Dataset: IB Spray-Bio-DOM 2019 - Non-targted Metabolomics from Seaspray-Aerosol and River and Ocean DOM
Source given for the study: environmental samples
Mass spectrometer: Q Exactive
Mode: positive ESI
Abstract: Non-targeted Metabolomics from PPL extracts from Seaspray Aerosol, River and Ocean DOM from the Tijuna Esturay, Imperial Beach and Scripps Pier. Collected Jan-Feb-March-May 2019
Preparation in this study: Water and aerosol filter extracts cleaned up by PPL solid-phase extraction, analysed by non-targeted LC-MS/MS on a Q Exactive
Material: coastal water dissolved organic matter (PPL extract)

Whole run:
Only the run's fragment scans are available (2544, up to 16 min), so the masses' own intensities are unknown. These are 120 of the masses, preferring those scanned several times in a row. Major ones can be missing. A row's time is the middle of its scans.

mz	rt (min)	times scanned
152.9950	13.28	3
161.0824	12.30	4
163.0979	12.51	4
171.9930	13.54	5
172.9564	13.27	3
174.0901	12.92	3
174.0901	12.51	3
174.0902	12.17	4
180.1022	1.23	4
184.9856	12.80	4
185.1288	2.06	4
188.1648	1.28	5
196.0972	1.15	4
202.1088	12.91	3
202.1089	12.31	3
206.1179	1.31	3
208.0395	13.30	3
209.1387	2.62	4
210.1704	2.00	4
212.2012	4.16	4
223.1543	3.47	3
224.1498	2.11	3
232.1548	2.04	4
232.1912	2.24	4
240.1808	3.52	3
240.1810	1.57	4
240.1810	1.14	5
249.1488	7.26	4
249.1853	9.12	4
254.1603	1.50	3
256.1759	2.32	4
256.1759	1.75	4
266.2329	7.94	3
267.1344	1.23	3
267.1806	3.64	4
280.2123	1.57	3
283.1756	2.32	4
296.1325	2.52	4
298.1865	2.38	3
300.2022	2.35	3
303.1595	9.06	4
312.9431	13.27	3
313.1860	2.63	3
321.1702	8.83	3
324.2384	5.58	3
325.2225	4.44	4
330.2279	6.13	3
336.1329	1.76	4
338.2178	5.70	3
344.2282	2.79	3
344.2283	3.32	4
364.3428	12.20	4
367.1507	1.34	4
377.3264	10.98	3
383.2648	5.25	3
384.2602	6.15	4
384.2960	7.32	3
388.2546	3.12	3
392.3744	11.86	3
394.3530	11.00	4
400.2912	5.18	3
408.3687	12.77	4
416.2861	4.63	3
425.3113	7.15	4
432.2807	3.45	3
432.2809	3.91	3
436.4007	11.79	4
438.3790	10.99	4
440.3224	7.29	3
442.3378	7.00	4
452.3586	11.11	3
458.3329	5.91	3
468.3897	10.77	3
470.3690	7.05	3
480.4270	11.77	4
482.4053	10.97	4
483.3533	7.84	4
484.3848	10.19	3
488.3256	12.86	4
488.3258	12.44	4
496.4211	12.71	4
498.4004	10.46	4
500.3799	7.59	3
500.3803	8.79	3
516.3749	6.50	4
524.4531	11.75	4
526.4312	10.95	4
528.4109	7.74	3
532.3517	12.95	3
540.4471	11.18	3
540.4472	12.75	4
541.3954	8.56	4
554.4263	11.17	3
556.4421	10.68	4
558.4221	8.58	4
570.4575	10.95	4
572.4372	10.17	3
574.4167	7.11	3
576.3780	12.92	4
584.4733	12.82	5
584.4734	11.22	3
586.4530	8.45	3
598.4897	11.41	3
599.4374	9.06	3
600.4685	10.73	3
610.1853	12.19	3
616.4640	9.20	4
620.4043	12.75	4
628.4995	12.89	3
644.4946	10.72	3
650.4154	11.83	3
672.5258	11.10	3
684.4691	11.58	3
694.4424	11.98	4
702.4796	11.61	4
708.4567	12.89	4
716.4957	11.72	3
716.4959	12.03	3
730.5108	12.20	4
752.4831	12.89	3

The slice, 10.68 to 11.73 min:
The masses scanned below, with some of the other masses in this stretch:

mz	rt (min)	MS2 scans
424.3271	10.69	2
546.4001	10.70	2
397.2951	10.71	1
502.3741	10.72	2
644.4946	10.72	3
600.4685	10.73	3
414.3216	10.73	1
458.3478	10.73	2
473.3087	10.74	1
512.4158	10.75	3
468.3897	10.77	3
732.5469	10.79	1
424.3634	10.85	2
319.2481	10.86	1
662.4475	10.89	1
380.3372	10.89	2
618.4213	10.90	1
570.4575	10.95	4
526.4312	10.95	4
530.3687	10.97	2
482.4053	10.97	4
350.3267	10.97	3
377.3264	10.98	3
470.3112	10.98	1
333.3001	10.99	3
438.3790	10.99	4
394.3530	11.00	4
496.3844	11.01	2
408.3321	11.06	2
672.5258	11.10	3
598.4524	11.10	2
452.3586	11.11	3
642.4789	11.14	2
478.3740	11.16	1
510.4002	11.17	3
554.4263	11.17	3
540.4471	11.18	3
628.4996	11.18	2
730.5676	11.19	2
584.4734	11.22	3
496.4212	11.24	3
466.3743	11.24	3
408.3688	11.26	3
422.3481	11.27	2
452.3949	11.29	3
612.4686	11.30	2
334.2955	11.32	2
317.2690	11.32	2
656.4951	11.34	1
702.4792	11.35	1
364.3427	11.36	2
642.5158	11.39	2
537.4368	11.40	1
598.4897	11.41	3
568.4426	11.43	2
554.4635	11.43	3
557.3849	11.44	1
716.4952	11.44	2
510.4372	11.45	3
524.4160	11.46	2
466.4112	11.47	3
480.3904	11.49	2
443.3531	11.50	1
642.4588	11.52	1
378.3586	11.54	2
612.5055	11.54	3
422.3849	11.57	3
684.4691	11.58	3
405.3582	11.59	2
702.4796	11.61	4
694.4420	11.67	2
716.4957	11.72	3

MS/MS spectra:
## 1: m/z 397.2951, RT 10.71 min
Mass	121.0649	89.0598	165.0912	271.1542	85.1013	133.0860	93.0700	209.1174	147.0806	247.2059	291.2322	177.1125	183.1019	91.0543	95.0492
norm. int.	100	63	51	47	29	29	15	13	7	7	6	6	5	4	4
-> Likely formula C23H40O5 ([M+H]+, ion C23H41O5+).
Structure candidates for C23H40O5 [M+H]+, most likely first: CCCCCCC(C)(C)c1ccc(OCCOCCOCCOCCO)cc1: 0.25; nonoxynol 4, CCCCCCCCCc1ccc(OCCOCCOCCOCCO)cc1: 0.19; none of these: 0.56
Assigned peaks: m/z 85.1013 C6H13+; m/z 91.0543 C7H7+; m/z 93.0700 C7H9+; m/z 95.0492 C6H7O+; m/z 121.0649 C8H9O+; m/z 147.0806 C10H11O+; m/z 165.0912 C10H13O2+; m/z 183.1019 C10H15O3+; m/z 209.1174 C12H17O3+ (loss of C11H24O2); m/z 247.2059 C17H27O+ (loss of C6H14O4); m/z 271.1542 C14H23O5+ (loss of C9H18); m/z 291.2322 C19H31O2+ (loss of C4H10O3)

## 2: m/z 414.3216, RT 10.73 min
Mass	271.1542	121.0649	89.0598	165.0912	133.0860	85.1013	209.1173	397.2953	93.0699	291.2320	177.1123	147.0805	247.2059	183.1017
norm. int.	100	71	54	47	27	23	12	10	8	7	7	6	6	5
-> Comes out with scan 1, and the two masses fit one molecule, C23H40O5, as [M+H]+ there and [M+NH4]+ here. That would make the ion C23H44NO5+.
Assigned peaks: m/z 85.1013 C6H13+; m/z 93.0699 C7H9+; m/z 121.0649 C8H9O+; m/z 147.0805 C10H11O+; m/z 165.0912 C10H13O2+; m/z 183.1017 C10H15O3+; m/z 209.1173 C12H17O3+; m/z 271.1542 C14H23O5+ (loss of C9H21N); m/z 397.2953 C23H41O5+ (loss of NH3)

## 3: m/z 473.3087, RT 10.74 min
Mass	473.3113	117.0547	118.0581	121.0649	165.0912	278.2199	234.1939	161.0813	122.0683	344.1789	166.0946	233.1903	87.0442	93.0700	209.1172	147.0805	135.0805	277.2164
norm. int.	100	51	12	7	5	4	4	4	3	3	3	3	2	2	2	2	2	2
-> Likely formula C23H46O8 ([M+Na]+, ion C23H46NaO8+). This ion alone may not settle the call.
Assigned peaks: m/z 87.0442 C4H7O2+; m/z 93.0700 C7H9+; m/z 117.0547 C5H9O3+; m/z 121.0649 C8H9O+; m/z 161.0813 C7H13O4+; m/z 165.0912 C10H13O2+; m/z 209.1172 C12H17O3+; m/z 233.1903 C16H25O+; m/z 473.3113 C23H46NaO8+ precursor

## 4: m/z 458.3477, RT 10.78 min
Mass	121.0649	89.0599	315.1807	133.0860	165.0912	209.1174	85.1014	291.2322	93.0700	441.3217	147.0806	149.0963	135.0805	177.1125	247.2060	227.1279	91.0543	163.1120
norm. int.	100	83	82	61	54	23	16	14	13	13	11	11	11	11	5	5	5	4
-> Likely formula C25H44O6 ([M+NH4]+, ion C25H48NO6+). Class: Benzene and substituted derivatives.
Structure candidates for C25H44O6 [M+NH4]+, most likely first: CCCCCCC(C)(C)c1ccc(OCCOCCOCCOCCOCCO)cc1: 0.28; CCCCCCCCCc1ccc(OCCOCCOCCOCCOCCO)cc1: 0.14; none of these: 0.58
Assigned peaks: m/z 85.1014 C6H13+; m/z 91.0543 C7H7+; m/z 93.0700 C7H9+; m/z 121.0649 C8H9O+; m/z 135.0805 C9H11O+; m/z 147.0806 C10H11O+; m/z 149.0963 C10H13O+; m/z 163.1120 C11H15O+; m/z 165.0912 C10H13O2+; m/z 209.1174 C12H17O3+; m/z 227.1279 C12H19O4+; m/z 247.2060 C17H27O+; m/z 315.1807 C16H27O6+ (loss of C9H21N); m/z 441.3217 C25H45O6+ (loss of NH3)

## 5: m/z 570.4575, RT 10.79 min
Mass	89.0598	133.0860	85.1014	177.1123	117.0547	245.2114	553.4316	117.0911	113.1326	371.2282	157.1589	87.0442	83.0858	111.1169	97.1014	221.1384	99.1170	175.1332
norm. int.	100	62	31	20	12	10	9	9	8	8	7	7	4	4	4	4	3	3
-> Likely formula C29H60O9 ([M+NH4]+, ion C29H64NO9+). Class: Organooxygen compounds.
Structure candidates for C29H60O9 [M+NH4]+, most likely first: CCCCCCCCCCCCCOCCOCCOCCOCCOCCOCCOCCOCCO: 0.24; CCCCCCCCCCCCOCCOCCOCCOCCOCCOCCOCCOCCOC: 0.04; CC(C)CCCCCCCCCCOCCOCCOCCOCCOCCOCCOCCOCCO: 0.03; none of these: 0.69
Assigned peaks: m/z 83.0858 C6H11+; m/z 85.1014 C6H13+; m/z 87.0442 C4H7O2+; m/z 89.0598 C4H9O2+; m/z 111.1169 C8H15+; m/z 113.1326 C8H17+; m/z 117.0547 C5H9O3+; m/z 117.0911 C6H13O2+; m/z 157.1589 C10H21O+; m/z 177.1123 C8H17O4+; m/z 245.2114 C14H29O3+; m/z 371.2282 C16H35O9+ (loss of C13H29N); m/z 553.4316 C29H61O9+ (loss of NH3)

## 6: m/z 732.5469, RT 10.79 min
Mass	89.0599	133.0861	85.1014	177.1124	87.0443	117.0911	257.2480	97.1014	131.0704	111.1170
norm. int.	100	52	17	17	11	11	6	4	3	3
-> [M+NH4]+ of C36H74O13; a weak lead is CCCCCCCCCCCCOCCOCCOCCOCCOCCOCCOCCOCCOCCOCCOCCOCCO or something close to it. Class: Organooxygen compounds.
Assigned peaks: m/z 85.1014 C6H13+; m/z 87.0443 C4H7O2+; m/z 89.0599 C4H9O2+; m/z 117.0911 C6H13O2+; m/z 177.1124 C8H17O4+; m/z 257.2480 C16H33O2+

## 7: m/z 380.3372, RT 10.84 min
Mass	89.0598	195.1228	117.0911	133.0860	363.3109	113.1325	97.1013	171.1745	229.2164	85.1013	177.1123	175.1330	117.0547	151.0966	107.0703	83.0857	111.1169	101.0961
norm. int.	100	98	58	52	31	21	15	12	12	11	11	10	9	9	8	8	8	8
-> [M+NH4]+ of C20H42O5; a weak lead is 3,6,9,12-Tetraoxatetracosan-1-ol, CCCCCCCCCCCCOCCOCCOCCOCCO or something close to it. Class: Organooxygen compounds.
Assigned peaks: m/z 83.0857 C6H11+; m/z 85.1013 C6H13+; m/z 97.1013 C7H13+; m/z 101.0961 C6H13O+; m/z 107.0703 C4H11O3+; m/z 111.1169 C8H15+; m/z 113.1325 C8H17+; m/z 117.0547 C5H9O3+; m/z 117.0911 C6H13O2+; m/z 151.0966 C6H15O4+; m/z 171.1745 C11H23O+; m/z 175.1330 C9H19O3+; m/z 195.1228 C8H19O5+ (loss of C12H27N); m/z 363.3109 C20H43O5+ (loss of NH3)

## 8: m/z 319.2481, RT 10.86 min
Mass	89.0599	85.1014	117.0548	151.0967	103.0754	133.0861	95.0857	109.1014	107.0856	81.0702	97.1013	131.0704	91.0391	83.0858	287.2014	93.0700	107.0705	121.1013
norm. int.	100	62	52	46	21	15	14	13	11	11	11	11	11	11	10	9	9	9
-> Best ion formula, uncertain: C17H35O5+.
Assigned peaks: m/z 81.0702 C6H9+; m/z 83.0858 C6H11+; m/z 85.1014 C6H13+; m/z 91.0391 C3H7O3+; m/z 93.0700 C7H9+; m/z 95.0857 C7H11+; m/z 97.1013 C7H13+; m/z 103.0754 C5H11O2+; m/z 107.0705 C4H11O3+; m/z 107.0856 C8H11+; m/z 109.1014 C8H13+; m/z 117.0548 C5H9O3+; m/z 121.1013 C9H13+; m/z 131.0704 C6H11O3+ (loss of C11H24O2); m/z 151.0967 C6H15O4+ (loss of C11H20O)

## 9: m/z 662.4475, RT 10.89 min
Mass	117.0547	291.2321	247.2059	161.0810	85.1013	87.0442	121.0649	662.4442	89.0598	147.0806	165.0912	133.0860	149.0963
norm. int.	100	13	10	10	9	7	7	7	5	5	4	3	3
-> [M+NH4]+ of C34H60O11; a weak lead is CCCCCCCCCc1ccc(OCCOCCOCCOCCOCCOCCOCCOCCOCC(=O)OC)cc1 or something close to it.
Structure candidates for C34H60O11 [M+NH4]+, most likely first: CCCCCCCCCc1ccc(OCCOCCOCCOCCOCCOCCOCCOCCOCC(=O)OC)cc1: 0.40; CCCCCCCCCc1ccc(OCCOCCOCCOCCOCCOCCOCCOCCOCCC(=O)O)cc1: 0.05; CCC(C)(C)CC(C)(C)c1ccc(OCCOCCOCCOCCOCCOCCOCCOCCOCC(=O)OC)cc1 (in silico): 0.03; none of these: 0.52
Assigned peaks: m/z 85.1013 C6H13+; m/z 87.0442 C4H7O2+; m/z 89.0598 C4H9O2+; m/z 117.0547 C5H9O3+; m/z 121.0649 C8H9O+; m/z 147.0806 C10H11O+; m/z 161.0810 C7H13O4+; m/z 165.0912 C10H13O2+; m/z 247.2059 C17H27O+; m/z 291.2321 C19H31O2+; m/z 662.4442 C34H64NO11+ precursor

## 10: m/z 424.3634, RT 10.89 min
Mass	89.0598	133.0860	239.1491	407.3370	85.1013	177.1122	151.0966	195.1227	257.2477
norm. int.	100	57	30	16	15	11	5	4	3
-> Likely Laureth-5, CCCCCCCCCCCCOCCOCCOCCOCCOCCO or a close isomer (C22H46O6, [M+NH4]+). Class: Organooxygen compounds.
Assigned peaks: m/z 85.1013 C6H13+; m/z 151.0966 C6H15O4+; m/z 239.1491 C10H23O6+ (loss of C12H27N); m/z 407.3370 C22H47O6+ (loss of NH3)

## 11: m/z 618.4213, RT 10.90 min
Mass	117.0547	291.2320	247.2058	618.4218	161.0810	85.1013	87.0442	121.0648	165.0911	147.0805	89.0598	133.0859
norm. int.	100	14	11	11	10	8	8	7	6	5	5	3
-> [M+NH4]+ of C32H56O10; a weak lead is CCCCCCCCCc1ccc(OCCOCCOCCOCCOCCOCCOCCOCC(=O)OC)cc1 or something close to it. Class: Phenol ethers.
Structure candidates for C32H56O10 [M+NH4]+, most likely first: CCCCCCCCCc1ccc(OCCOCCOCCOCCOCCOCCOCCOCC(=O)OC)cc1: 0.35; CCCCCCCCCc1ccc(OCCOCCOCCOCCOCCOCCOCCOCCC(=O)O)cc1: 0.07; none of these: 0.58
Assigned peaks: m/z 85.1013 C6H13+; m/z 87.0442 C4H7O2+; m/z 89.0598 C4H9O2+; m/z 117.0547 C5H9O3+; m/z 121.0648 C8H9O+; m/z 147.0805 C10H11O+; m/z 161.0810 C7H13O4+; m/z 165.0911 C10H13O2+; m/z 247.2058 C17H27O+; m/z 291.2320 C19H31O2+; m/z 618.4218 C32H60NO10+ precursor

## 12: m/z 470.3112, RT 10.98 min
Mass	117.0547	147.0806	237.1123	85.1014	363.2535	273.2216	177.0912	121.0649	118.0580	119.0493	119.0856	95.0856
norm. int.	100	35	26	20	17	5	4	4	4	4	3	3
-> Likely formula C25H40O7 ([M+NH4]+, ion C25H44NO7+).
Assigned peaks: m/z 85.1014 C6H13+; m/z 117.0547 C5H9O3+; m/z 121.0649 C8H9O+; m/z 147.0806 C10H11O+; m/z 177.0912 C11H13O2+; m/z 237.1123 C13H17O4+; m/z 273.2216 C19H29O+ (loss of C6H15NO6); m/z 363.2535 C22H35O4+ (loss of C3H9NO3)

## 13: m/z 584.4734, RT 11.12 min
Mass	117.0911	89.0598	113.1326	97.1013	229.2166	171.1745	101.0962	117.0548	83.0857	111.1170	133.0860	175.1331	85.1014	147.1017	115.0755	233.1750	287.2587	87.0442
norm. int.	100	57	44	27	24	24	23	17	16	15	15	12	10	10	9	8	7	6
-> Likely formula C30H62O9 ([M+NH4]+, ion C30H66NO9+). Class: Organooxygen compounds.
Structure candidates for C30H62O9 [M+NH4]+, most likely first: CCCCCCCCOCC(C)OCC(C)OCC(C)OCC(C)OCC(C)OCC(C)OCCOCCO (in silico): 0.14; none of these: 0.86
Assigned peaks: m/z 83.0857 C6H11+; m/z 85.1014 C6H13+; m/z 87.0442 C4H7O2+; m/z 89.0598 C4H9O2+; m/z 97.1013 C7H13+; m/z 101.0962 C6H13O+; m/z 111.1170 C8H15+; m/z 113.1326 C8H17+; m/z 115.0755 C6H11O2+; m/z 117.0548 C5H9O3+; m/z 117.0911 C6H13O2+; m/z 147.1017 C7H15O3+; m/z 171.1745 C11H23O+; m/z 175.1331 C9H19O3+; m/z 229.2166 C14H29O2+; m/z 233.1750 C12H25O4+; m/z 287.2587 C17H35O3+

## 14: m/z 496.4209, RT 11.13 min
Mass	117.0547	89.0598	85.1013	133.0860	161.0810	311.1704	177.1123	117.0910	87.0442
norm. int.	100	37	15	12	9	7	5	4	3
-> Likely formula C26H54O7 ([M+NH4]+, ion C26H58NO7+). Class: Organooxygen compounds.
Structure candidates for C26H54O7 [M+NH4]+, most likely first: 3,6,9,12,15,18-Hexaoxadotriacontan-1-ol, CCCCCCCCCCCCCCOCCOCCOCCOCCOCCOCCO: 0.11; CCCCCCCCCCCCCOCCOCCOCCOCCOCCOCCOC: 0.05; none of these: 0.84
Assigned peaks: m/z 85.1013 C6H13+; m/z 117.0547 C5H9O3+; m/z 117.0910 C6H13O2+; m/z 161.0810 C7H13O4+

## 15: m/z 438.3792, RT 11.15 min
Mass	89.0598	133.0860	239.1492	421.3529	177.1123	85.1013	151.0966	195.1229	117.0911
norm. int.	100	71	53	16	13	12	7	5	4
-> Likely formula C23H48O6 ([M+NH4]+, ion C23H52NO6+). Class: Organooxygen compounds.
Assigned peaks: m/z 85.1013 C6H13+; m/z 117.0911 C6H13O2+; m/z 151.0966 C6H15O4+; m/z 195.1229 C8H19O5+; m/z 239.1492 C10H23O6+ (loss of C13H29N); m/z 421.3529 C23H49O6+ (loss of NH3)

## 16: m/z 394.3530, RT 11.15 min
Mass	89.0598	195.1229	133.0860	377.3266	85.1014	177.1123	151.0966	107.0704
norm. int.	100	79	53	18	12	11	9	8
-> Likely formula C21H44O5 ([M+NH4]+, ion C21H48NO5+). Class: Organooxygen compounds.
Structure candidates for C21H44O5 [M+NH4]+, most likely first: 2-[2-[2-(2-tridecoxyethoxy)ethoxy]ethoxy]ethanol, CCCCCCCCCCCCCOCCOCCOCCOCCO: 0.13; 2-[2-[2-(2-tridecan-7-yloxyethoxy)ethoxy]ethoxy]ethanol, CCCCCCC(CCCCCC)OCCOCCOCCOCCO: 0.06; CCCCCCCCCCCC(C)OCCOCCOCCOCCO (in silico): 0.04; none of these: 0.77
Assigned peaks: m/z 85.1014 C6H13+; m/z 107.0704 C4H11O3+; m/z 151.0966 C6H15O4+; m/z 195.1229 C8H19O5+ (loss of C13H29N); m/z 377.3266 C21H45O5+ (loss of NH3)

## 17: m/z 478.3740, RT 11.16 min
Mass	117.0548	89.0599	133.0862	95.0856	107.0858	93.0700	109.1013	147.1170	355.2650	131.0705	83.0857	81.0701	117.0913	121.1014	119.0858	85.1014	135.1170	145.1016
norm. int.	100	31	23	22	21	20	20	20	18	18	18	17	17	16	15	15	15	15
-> Best ion formula, uncertain: C25H52NO7+. This ion alone may not settle the call.
Assigned peaks: m/z 81.0701 C6H9+; m/z 83.0857 C6H11+; m/z 85.1014 C6H13+; m/z 93.0700 C7H9+; m/z 95.0856 C7H11+; m/z 107.0858 C8H11+; m/z 109.1013 C8H13+; m/z 117.0548 C5H9O3+; m/z 117.0913 C6H13O2+; m/z 119.0858 C9H11+; m/z 121.1014 C9H13+; m/z 131.0705 C6H11O3+; m/z 135.1170 C10H15+; m/z 145.1016 C11H13+; m/z 147.1170 C11H15+

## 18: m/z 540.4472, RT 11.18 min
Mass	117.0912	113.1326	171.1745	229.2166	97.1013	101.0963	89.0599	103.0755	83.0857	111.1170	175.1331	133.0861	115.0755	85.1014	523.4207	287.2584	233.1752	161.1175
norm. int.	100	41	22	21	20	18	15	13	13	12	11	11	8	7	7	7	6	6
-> Likely formula C28H58O8 ([M+NH4]+, ion C28H62NO8+). Class: Organooxygen compounds.
Assigned peaks: m/z 83.0857 C6H11+; m/z 85.1014 C6H13+; m/z 97.1013 C7H13+; m/z 101.0963 C6H13O+; m/z 103.0755 C5H11O2+; m/z 111.1170 C8H15+; m/z 113.1326 C8H17+; m/z 115.0755 C6H11O2+; m/z 117.0912 C6H13O2+; m/z 161.1175 C8H17O3+; m/z 171.1745 C11H23O+; m/z 175.1331 C9H19O3+; m/z 229.2166 C14H29O2+; m/z 233.1752 C12H25O4+; m/z 287.2584 C17H35O3+; m/z 523.4207 C28H59O8+ (loss of NH3)

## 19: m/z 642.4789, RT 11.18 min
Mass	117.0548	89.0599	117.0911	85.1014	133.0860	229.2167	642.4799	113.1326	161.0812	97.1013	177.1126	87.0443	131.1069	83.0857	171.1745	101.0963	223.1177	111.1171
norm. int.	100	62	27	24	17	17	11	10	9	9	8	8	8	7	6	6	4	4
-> Likely formula C32H64O11 ([M+NH4]+, ion C32H68NO11+). Class: Carboxylic acids and derivatives.
Assigned peaks: m/z 83.0857 C6H11+; m/z 85.1014 C6H13+; m/z 87.0443 C4H7O2+; m/z 89.0599 C4H9O2+; m/z 97.1013 C7H13+; m/z 101.0963 C6H13O+; m/z 111.1171 C8H15+; m/z 113.1326 C8H17+; m/z 117.0548 C5H9O3+; m/z 117.0911 C6H13O2+; m/z 131.1069 C7H15O2+; m/z 161.0812 C7H13O4+; m/z 171.1745 C11H23O+; m/z 177.1126 C8H17O4+; m/z 223.1177 C9H19O6+; m/z 229.2167 C14H29O2+; m/z 642.4799 C32H68NO11+ precursor

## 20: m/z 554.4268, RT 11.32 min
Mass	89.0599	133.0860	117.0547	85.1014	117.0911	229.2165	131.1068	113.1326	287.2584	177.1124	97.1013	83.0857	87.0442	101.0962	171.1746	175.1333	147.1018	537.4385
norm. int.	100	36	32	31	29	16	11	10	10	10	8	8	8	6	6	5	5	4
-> Likely formula C28H56O9 ([M+NH4]+, ion C28H60NO9+).
Assigned peaks: m/z 83.0857 C6H11+; m/z 85.1014 C6H13+; m/z 87.0442 C4H7O2+; m/z 89.0599 C4H9O2+; m/z 97.1013 C7H13+; m/z 101.0962 C6H13O+; m/z 113.1326 C8H17+; m/z 117.0547 C5H9O3+; m/z 117.0911 C6H13O2+; m/z 131.1068 C7H15O2+; m/z 147.1018 C7H15O3+; m/z 171.1746 C11H23O+; m/z 175.1333 C9H19O3+; m/z 177.1124 C8H17O4+; m/z 229.2165 C14H29O2+; m/z 287.2584 C17H35O3+

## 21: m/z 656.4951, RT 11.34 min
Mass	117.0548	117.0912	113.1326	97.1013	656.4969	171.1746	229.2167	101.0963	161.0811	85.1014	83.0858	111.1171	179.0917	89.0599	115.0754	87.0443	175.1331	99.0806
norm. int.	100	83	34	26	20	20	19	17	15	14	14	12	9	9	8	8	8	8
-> Likely formula C33H66O11 ([M+NH4]+, ion C33H70NO11+).
Assigned peaks: m/z 83.0858 C6H11+; m/z 85.1014 C6H13+; m/z 87.0443 C4H7O2+; m/z 89.0599 C4H9O2+; m/z 97.1013 C7H13+; m/z 99.0806 C6H11O+; m/z 101.0963 C6H13O+; m/z 111.1171 C8H15+; m/z 113.1326 C8H17+; m/z 115.0754 C6H11O2+; m/z 117.0548 C5H9O3+; m/z 117.0912 C6H13O2+; m/z 161.0811 C7H13O4+; m/z 171.1746 C11H23O+; m/z 175.1331 C9H19O3+; m/z 179.0917 C7H15O5+; m/z 229.2167 C14H29O2+; m/z 656.4969 C33H70NO11+ precursor

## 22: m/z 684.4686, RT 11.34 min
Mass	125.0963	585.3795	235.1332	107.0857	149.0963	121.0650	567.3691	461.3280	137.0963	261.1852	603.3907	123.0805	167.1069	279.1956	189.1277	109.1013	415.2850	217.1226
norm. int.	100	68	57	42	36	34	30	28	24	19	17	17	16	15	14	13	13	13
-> Likely formula C37H62O10 ([M+NH4]+, ion C37H66NO10+).
Assigned peaks: m/z 107.0857 C8H11+; m/z 109.1013 C8H13+; m/z 121.0650 C8H9O+; m/z 123.0805 C8H11O+; m/z 125.0963 C8H13O+; m/z 137.0963 C9H13O+; m/z 149.0963 C10H13O+; m/z 167.1069 C10H15O2+; m/z 189.1277 C13H17O+; m/z 217.1226 C14H17O2+; m/z 235.1332 C14H19O3+; m/z 261.1852 C17H25O2+; m/z 279.1956 C17H27O3+; m/z 461.3280 C28H45O5+; m/z 567.3691 C35H51O6+; m/z 585.3795 C35H53O7+; m/z 603.3907 C35H55O8+

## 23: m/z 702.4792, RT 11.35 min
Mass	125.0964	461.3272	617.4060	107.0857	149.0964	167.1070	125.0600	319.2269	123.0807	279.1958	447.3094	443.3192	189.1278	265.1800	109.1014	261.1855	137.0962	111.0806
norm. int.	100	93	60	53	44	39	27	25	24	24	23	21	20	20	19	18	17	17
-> Likely formula C37H64O11 ([M+NH4]+, ion C37H68NO11+). Class: Fatty Acyls.
Structure candidates for C37H64O11 [M+NH4]+, most likely first: CCC1(C2OC(C3OC(O)(CO)C(C)CC3C)CC2C)CCC(C2(C)CCC3(CC(O)C(C)C(C(C)C(OC)C(C)C(=O)OC)O3)O2)O1: 0.12; CCC1(C2OC(C3OC(CO)(OC)C(C)CC3C)CC2C)CCC(C2(C)CCC3(CC(O)C(C)C(C(C)C(OC)C(C)C(=O)O)O3)O2)O1: 0.04; CCC1(C2CCC(CC)(C3OC(C4OC(O)(CO)C(C)CC4C)CC3C)O2)CCC2(CC(O)C(C)C(C(C)C(OC)C(C)C(=O)O)O2)O1: 0.03; none of these: 0.81
Assigned peaks: m/z 107.0857 C8H11+; m/z 109.1014 C8H13+; m/z 111.0806 C7H11O+; m/z 123.0807 C8H11O+; m/z 125.0600 C7H9O2+; m/z 125.0964 C8H13O+; m/z 137.0962 C9H13O+; m/z 149.0964 C10H13O+; m/z 167.1070 C10H15O2+; m/z 189.1278 C13H17O+; m/z 261.1855 C17H25O2+; m/z 265.1800 C16H25O3+; m/z 279.1958 C17H27O3+; m/z 319.2269 C20H31O3+; m/z 617.4060 C36H57O8+

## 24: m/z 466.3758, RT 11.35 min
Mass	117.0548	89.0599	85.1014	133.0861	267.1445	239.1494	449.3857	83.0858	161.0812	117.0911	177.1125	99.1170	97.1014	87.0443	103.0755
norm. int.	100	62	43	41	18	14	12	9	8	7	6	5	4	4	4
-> [M+NH4]+ of C24H48O7; a weak lead is CCCCCCCCCCCCCOCCOCCOCCOCCOCC(=O)OC or something close to it. Class: Carboxylic acids and derivatives.
Assigned peaks: m/z 83.0858 C6H11+; m/z 85.1014 C6H13+; m/z 87.0443 C4H7O2+; m/z 97.1014 C7H13+; m/z 99.1170 C7H15+; m/z 117.0548 C5H9O3+; m/z 117.0911 C6H13O2+; m/z 161.0812 C7H13O4+; m/z 239.1494 C10H23O6+; m/z 267.1445 C11H23O7+ (loss of C13H29N)

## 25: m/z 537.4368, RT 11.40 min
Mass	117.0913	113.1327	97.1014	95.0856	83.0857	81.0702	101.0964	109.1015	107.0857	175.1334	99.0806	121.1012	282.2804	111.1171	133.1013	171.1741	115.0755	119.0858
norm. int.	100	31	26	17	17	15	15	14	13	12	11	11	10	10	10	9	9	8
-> Likely formula C29H60O8 ([M+H]+, ion C29H61O8+). Class: Organooxygen compounds.
Structure candidates for C29H60O8 [M+H]+, most likely first: CCCCCCCCOCC(C)OCC(C)OCC(C)OCC(C)OCC(C)OCC(C)OCC(C)O (in silico): 0.13; none of these: 0.87
Assigned peaks: m/z 81.0702 C6H9+; m/z 83.0857 C6H11+; m/z 95.0856 C7H11+; m/z 97.1014 C7H13+; m/z 99.0806 C6H11O+; m/z 101.0964 C6H13O+; m/z 107.0857 C8H11+; m/z 109.1015 C8H13+; m/z 111.1171 C8H15+; m/z 113.1327 C8H17+; m/z 115.0755 C6H11O2+; m/z 117.0913 C6H13O2+; m/z 119.0858 C9H11+; m/z 121.1012 C9H13+; m/z 171.1741 C11H23O+; m/z 175.1334 C9H19O3+

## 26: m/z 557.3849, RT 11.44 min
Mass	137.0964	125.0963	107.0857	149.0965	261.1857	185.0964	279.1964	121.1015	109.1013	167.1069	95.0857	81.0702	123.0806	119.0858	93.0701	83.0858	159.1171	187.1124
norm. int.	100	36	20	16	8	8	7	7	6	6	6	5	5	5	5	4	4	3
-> Ion formula C34H53O6+; adduct and structure open.
Assigned peaks: m/z 81.0702 C6H9+; m/z 93.0701 C7H9+; m/z 95.0857 C7H11+; m/z 107.0857 C8H11+; m/z 109.1013 C8H13+; m/z 119.0858 C9H11+; m/z 121.1015 C9H13+; m/z 123.0806 C8H11O+; m/z 125.0963 C8H13O+; m/z 137.0964 C9H13O+; m/z 149.0965 C10H13O+; m/z 167.1069 C10H15O2+; m/z 185.0964 C13H13O+; m/z 261.1857 C17H25O2+; m/z 279.1964 C17H27O3+

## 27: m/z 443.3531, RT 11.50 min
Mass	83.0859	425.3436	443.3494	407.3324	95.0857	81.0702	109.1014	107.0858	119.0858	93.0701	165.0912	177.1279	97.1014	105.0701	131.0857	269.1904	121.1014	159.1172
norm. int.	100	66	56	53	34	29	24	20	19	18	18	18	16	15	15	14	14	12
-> Precursor loses H2O to 425.3436, 2 H2O to 407.3324. By mass alone: 165.0912 C10H13O2+, 159.1172 C12H15+, 131.0857 C10H11+, 121.1014 C9H13+, 119.0858 C9H11+, 109.1014 C8H13+, 107.0858 C8H11+, 105.0701 C8H9+, 97.1014 C7H13+, 95.0857 C7H11+, 93.0701 C7H9+, 83.0859 C6H11+, 81.0702 C6H9+.

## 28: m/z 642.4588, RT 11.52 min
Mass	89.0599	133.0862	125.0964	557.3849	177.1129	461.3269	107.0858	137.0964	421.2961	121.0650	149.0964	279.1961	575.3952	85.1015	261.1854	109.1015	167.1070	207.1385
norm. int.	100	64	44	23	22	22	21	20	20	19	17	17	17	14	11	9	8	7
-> Likely formula C35H60O9 ([M+NH4]+, ion C35H64NO9+).
Assigned peaks: m/z 85.1015 C6H13+; m/z 107.0858 C8H11+; m/z 109.1015 C8H13+; m/z 121.0650 C8H9O+; m/z 125.0964 C8H13O+; m/z 137.0964 C9H13O+; m/z 149.0964 C10H13O+; m/z 167.1070 C10H15O2+; m/z 207.1385 C13H19O2+; m/z 261.1854 C17H25O2+; m/z 279.1961 C17H27O3+; m/z 421.2961 C25H41O5+; m/z 557.3849 C34H53O6+; m/z 575.3952 C34H55O7+

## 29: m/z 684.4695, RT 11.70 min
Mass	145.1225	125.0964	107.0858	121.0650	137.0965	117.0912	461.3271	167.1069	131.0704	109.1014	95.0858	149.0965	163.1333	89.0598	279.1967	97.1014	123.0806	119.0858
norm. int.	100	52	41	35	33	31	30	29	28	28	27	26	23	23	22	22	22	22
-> Likely formula C37H62O10 ([M+NH4]+, ion C37H66NO10+).
Assigned peaks: m/z 95.0858 C7H11+; m/z 97.1014 C7H13+; m/z 107.0858 C8H11+; m/z 109.1014 C8H13+; m/z 117.0912 C6H13O2+; m/z 119.0858 C9H11+; m/z 121.0650 C8H9O+; m/z 123.0806 C8H11O+; m/z 125.0964 C8H13O+; m/z 131.0704 C6H11O3+; m/z 137.0965 C9H13O+; m/z 145.1225 C8H17O2+; m/z 149.0965 C10H13O+; m/z 163.1333 C8H19O3+; m/z 167.1069 C10H15O2+; m/z 279.1967 C17H27O3+; m/z 461.3271 C28H45O5+

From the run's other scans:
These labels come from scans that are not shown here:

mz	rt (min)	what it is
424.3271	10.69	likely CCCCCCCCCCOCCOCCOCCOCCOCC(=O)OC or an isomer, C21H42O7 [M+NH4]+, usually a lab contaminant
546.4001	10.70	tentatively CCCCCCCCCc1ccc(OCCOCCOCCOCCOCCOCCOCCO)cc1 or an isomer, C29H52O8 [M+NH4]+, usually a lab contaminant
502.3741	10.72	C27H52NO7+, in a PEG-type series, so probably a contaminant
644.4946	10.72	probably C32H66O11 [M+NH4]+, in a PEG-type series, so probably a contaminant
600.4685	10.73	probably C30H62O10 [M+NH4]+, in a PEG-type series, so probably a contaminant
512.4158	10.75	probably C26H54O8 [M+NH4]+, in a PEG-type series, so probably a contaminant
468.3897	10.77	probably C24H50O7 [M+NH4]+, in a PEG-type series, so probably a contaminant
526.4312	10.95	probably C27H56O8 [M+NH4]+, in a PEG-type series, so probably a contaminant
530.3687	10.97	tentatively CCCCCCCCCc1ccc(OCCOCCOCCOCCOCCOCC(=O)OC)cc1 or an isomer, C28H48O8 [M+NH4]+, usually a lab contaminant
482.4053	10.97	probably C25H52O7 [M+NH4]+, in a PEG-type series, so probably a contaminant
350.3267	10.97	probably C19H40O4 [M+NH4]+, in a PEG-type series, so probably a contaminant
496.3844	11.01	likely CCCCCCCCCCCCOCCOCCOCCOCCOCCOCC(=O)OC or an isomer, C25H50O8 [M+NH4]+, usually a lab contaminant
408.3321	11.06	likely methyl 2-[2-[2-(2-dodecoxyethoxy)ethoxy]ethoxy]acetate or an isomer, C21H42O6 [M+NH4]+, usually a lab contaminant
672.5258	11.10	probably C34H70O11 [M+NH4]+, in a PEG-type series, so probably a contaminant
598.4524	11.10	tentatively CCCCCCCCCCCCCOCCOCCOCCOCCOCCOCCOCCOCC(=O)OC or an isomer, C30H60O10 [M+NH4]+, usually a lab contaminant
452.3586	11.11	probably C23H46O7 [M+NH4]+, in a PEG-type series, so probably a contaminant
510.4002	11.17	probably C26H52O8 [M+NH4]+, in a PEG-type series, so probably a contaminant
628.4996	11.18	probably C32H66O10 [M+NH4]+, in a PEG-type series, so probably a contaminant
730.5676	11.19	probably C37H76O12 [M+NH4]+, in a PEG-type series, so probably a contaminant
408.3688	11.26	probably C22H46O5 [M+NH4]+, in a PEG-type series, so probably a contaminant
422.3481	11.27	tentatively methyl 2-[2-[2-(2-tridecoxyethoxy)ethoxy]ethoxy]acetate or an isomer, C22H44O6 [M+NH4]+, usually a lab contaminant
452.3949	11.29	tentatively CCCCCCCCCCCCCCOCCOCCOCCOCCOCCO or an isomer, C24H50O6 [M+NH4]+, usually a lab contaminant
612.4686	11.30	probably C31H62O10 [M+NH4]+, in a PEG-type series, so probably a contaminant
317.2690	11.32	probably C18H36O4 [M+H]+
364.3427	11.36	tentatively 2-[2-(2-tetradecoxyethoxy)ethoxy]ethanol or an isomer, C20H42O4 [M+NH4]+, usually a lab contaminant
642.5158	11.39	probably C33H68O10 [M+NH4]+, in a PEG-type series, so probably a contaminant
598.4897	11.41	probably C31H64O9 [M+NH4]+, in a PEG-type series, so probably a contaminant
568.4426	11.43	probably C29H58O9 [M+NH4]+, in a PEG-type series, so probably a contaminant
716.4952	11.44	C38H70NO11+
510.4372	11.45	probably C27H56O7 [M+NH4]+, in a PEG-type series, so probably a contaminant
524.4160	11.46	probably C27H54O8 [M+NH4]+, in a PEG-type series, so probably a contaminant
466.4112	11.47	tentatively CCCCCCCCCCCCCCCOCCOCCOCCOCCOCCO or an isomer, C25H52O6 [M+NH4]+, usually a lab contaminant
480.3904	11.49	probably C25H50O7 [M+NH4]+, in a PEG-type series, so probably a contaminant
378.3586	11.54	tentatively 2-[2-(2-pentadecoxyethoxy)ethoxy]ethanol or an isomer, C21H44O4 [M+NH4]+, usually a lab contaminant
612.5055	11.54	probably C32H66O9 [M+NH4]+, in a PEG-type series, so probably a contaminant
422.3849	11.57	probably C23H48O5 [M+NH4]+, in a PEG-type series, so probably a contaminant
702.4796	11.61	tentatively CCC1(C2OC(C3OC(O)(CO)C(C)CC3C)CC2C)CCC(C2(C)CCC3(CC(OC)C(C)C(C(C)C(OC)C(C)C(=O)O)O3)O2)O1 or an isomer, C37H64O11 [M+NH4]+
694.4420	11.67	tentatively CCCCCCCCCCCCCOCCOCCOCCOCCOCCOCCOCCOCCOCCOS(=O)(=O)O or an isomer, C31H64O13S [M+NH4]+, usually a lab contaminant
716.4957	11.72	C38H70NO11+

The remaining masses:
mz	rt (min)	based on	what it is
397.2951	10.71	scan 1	probably C23H40O5 [M+H]+
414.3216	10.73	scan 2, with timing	probably [M+NH4]+ of the molecule that gives 397.2951 (C23H40O5)
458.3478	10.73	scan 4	probably C25H44O6 [M+NH4]+, in a PEG-type series, so probably a contaminant
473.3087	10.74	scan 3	probably C23H46O8 [M+Na]+
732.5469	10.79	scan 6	tentatively CCCCCCCCCCCCOCCOCCOCCOCCOCCOCCOCCOCCOCCOCCOCCOCCO or an isomer, C36H74O13 [M+NH4]+, usually a lab contaminant
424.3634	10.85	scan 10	likely Laureth-5 or an isomer, C22H46O6 [M+NH4]+, usually a lab contaminant
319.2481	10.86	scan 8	tentatively C17H35O5+
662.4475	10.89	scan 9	tentatively CCCCCCCCCc1ccc(OCCOCCOCCOCCOCCOCCOCCOCCOCC(=O)OC)cc1 or an isomer, C34H60O11 [M+NH4]+, usually a lab contaminant
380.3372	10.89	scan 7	tentatively 3,6,9,12-Tetraoxatetracosan-1-ol or an isomer, C20H42O5 [M+NH4]+, usually a lab contaminant
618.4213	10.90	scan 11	tentatively CCCCCCCCCc1ccc(OCCOCCOCCOCCOCCOCCOCCOCC(=O)OC)cc1 or an isomer, C32H56O10 [M+NH4]+, usually a lab contaminant
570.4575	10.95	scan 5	probably C29H60O9 [M+NH4]+, in a PEG-type series, so probably a contaminant
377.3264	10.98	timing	probably [M+H]+ of the molecule that gives 394.3530 (C21H44O5), in a PEG-type series, so probably a contaminant
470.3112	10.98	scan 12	probably C25H40O7 [M+NH4]+
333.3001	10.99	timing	probably [M+H]+ of the molecule that gives 350.3267 (C19H40O4), in a PEG-type series, so probably a contaminant
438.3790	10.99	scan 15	probably C23H48O6 [M+NH4]+, in a PEG-type series, so probably a contaminant
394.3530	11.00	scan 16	probably C21H44O5 [M+NH4]+, in a PEG-type series, so probably a contaminant
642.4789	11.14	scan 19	probably C32H64O11 [M+NH4]+, in a PEG-type series, so probably a contaminant
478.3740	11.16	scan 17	tentatively C25H52NO7+
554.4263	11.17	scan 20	probably C28H56O9 [M+NH4]+, in a PEG-type series, so probably a contaminant
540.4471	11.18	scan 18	probably C28H58O8 [M+NH4]+, in a PEG-type series, so probably a contaminant
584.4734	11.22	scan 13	probably C30H62O9 [M+NH4]+, in a PEG-type series, so probably a contaminant
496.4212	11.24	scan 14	probably C26H54O7 [M+NH4]+, in a PEG-type series, so probably a contaminant
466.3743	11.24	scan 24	tentatively CCCCCCCCCCCCCOCCOCCOCCOCCOCC(=O)OC or an isomer, C24H48O7 [M+NH4]+, usually a lab contaminant
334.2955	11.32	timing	probably [M+NH4]+ of the molecule that gives 317.2690 (C18H36O4)
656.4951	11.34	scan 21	probably C33H66O11 [M+NH4]+, in a PEG-type series, so probably a contaminant
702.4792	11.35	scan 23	probably C37H64O11 [M+NH4]+
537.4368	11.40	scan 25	probably C29H60O8 [M+H]+
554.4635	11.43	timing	probably [M+NH4]+ of the molecule that gives 537.4368 (C29H60O8)
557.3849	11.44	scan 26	C34H53O6+
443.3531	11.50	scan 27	unknown
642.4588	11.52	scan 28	probably C35H60O9 [M+NH4]+
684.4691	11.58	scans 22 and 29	probably C37H62O10 [M+NH4]+
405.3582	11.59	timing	probably [M+H]+ of the molecule that gives 422.3849 (C23H48O5), in a PEG-type series, so probably a contaminant

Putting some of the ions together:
- At 10.71 min, 2 masses probably come from one molecule, C23H40O5: 397.2951 [M+H]+ and 414.3216 [M+NH4]+.
- At 10.97 min, 2 masses probably come from one molecule, C19H40O4, in a PEG-type series, so probably a contaminant: 350.3267 [M+NH4]+ and 333.3001 [M+H]+.
- At 11.00 min, 2 masses probably come from one molecule, C21H44O5, in a PEG-type series, so probably a contaminant: 394.3530 [M+NH4]+ and 377.3264 [M+H]+.
- At 11.32 min, 2 masses probably come from one molecule, C18H36O4: 317.2690 [M+H]+ and 334.2955 [M+NH4]+.
- At 11.40 min, 2 masses probably come from one molecule, C29H60O8: 537.4368 [M+H]+ and 554.4635 [M+NH4]+.
- At 11.57 min, 2 masses probably come from one molecule, C23H48O5, in a PEG-type series, so probably a contaminant: 422.3849 [M+NH4]+ and 405.3582 [M+H]+.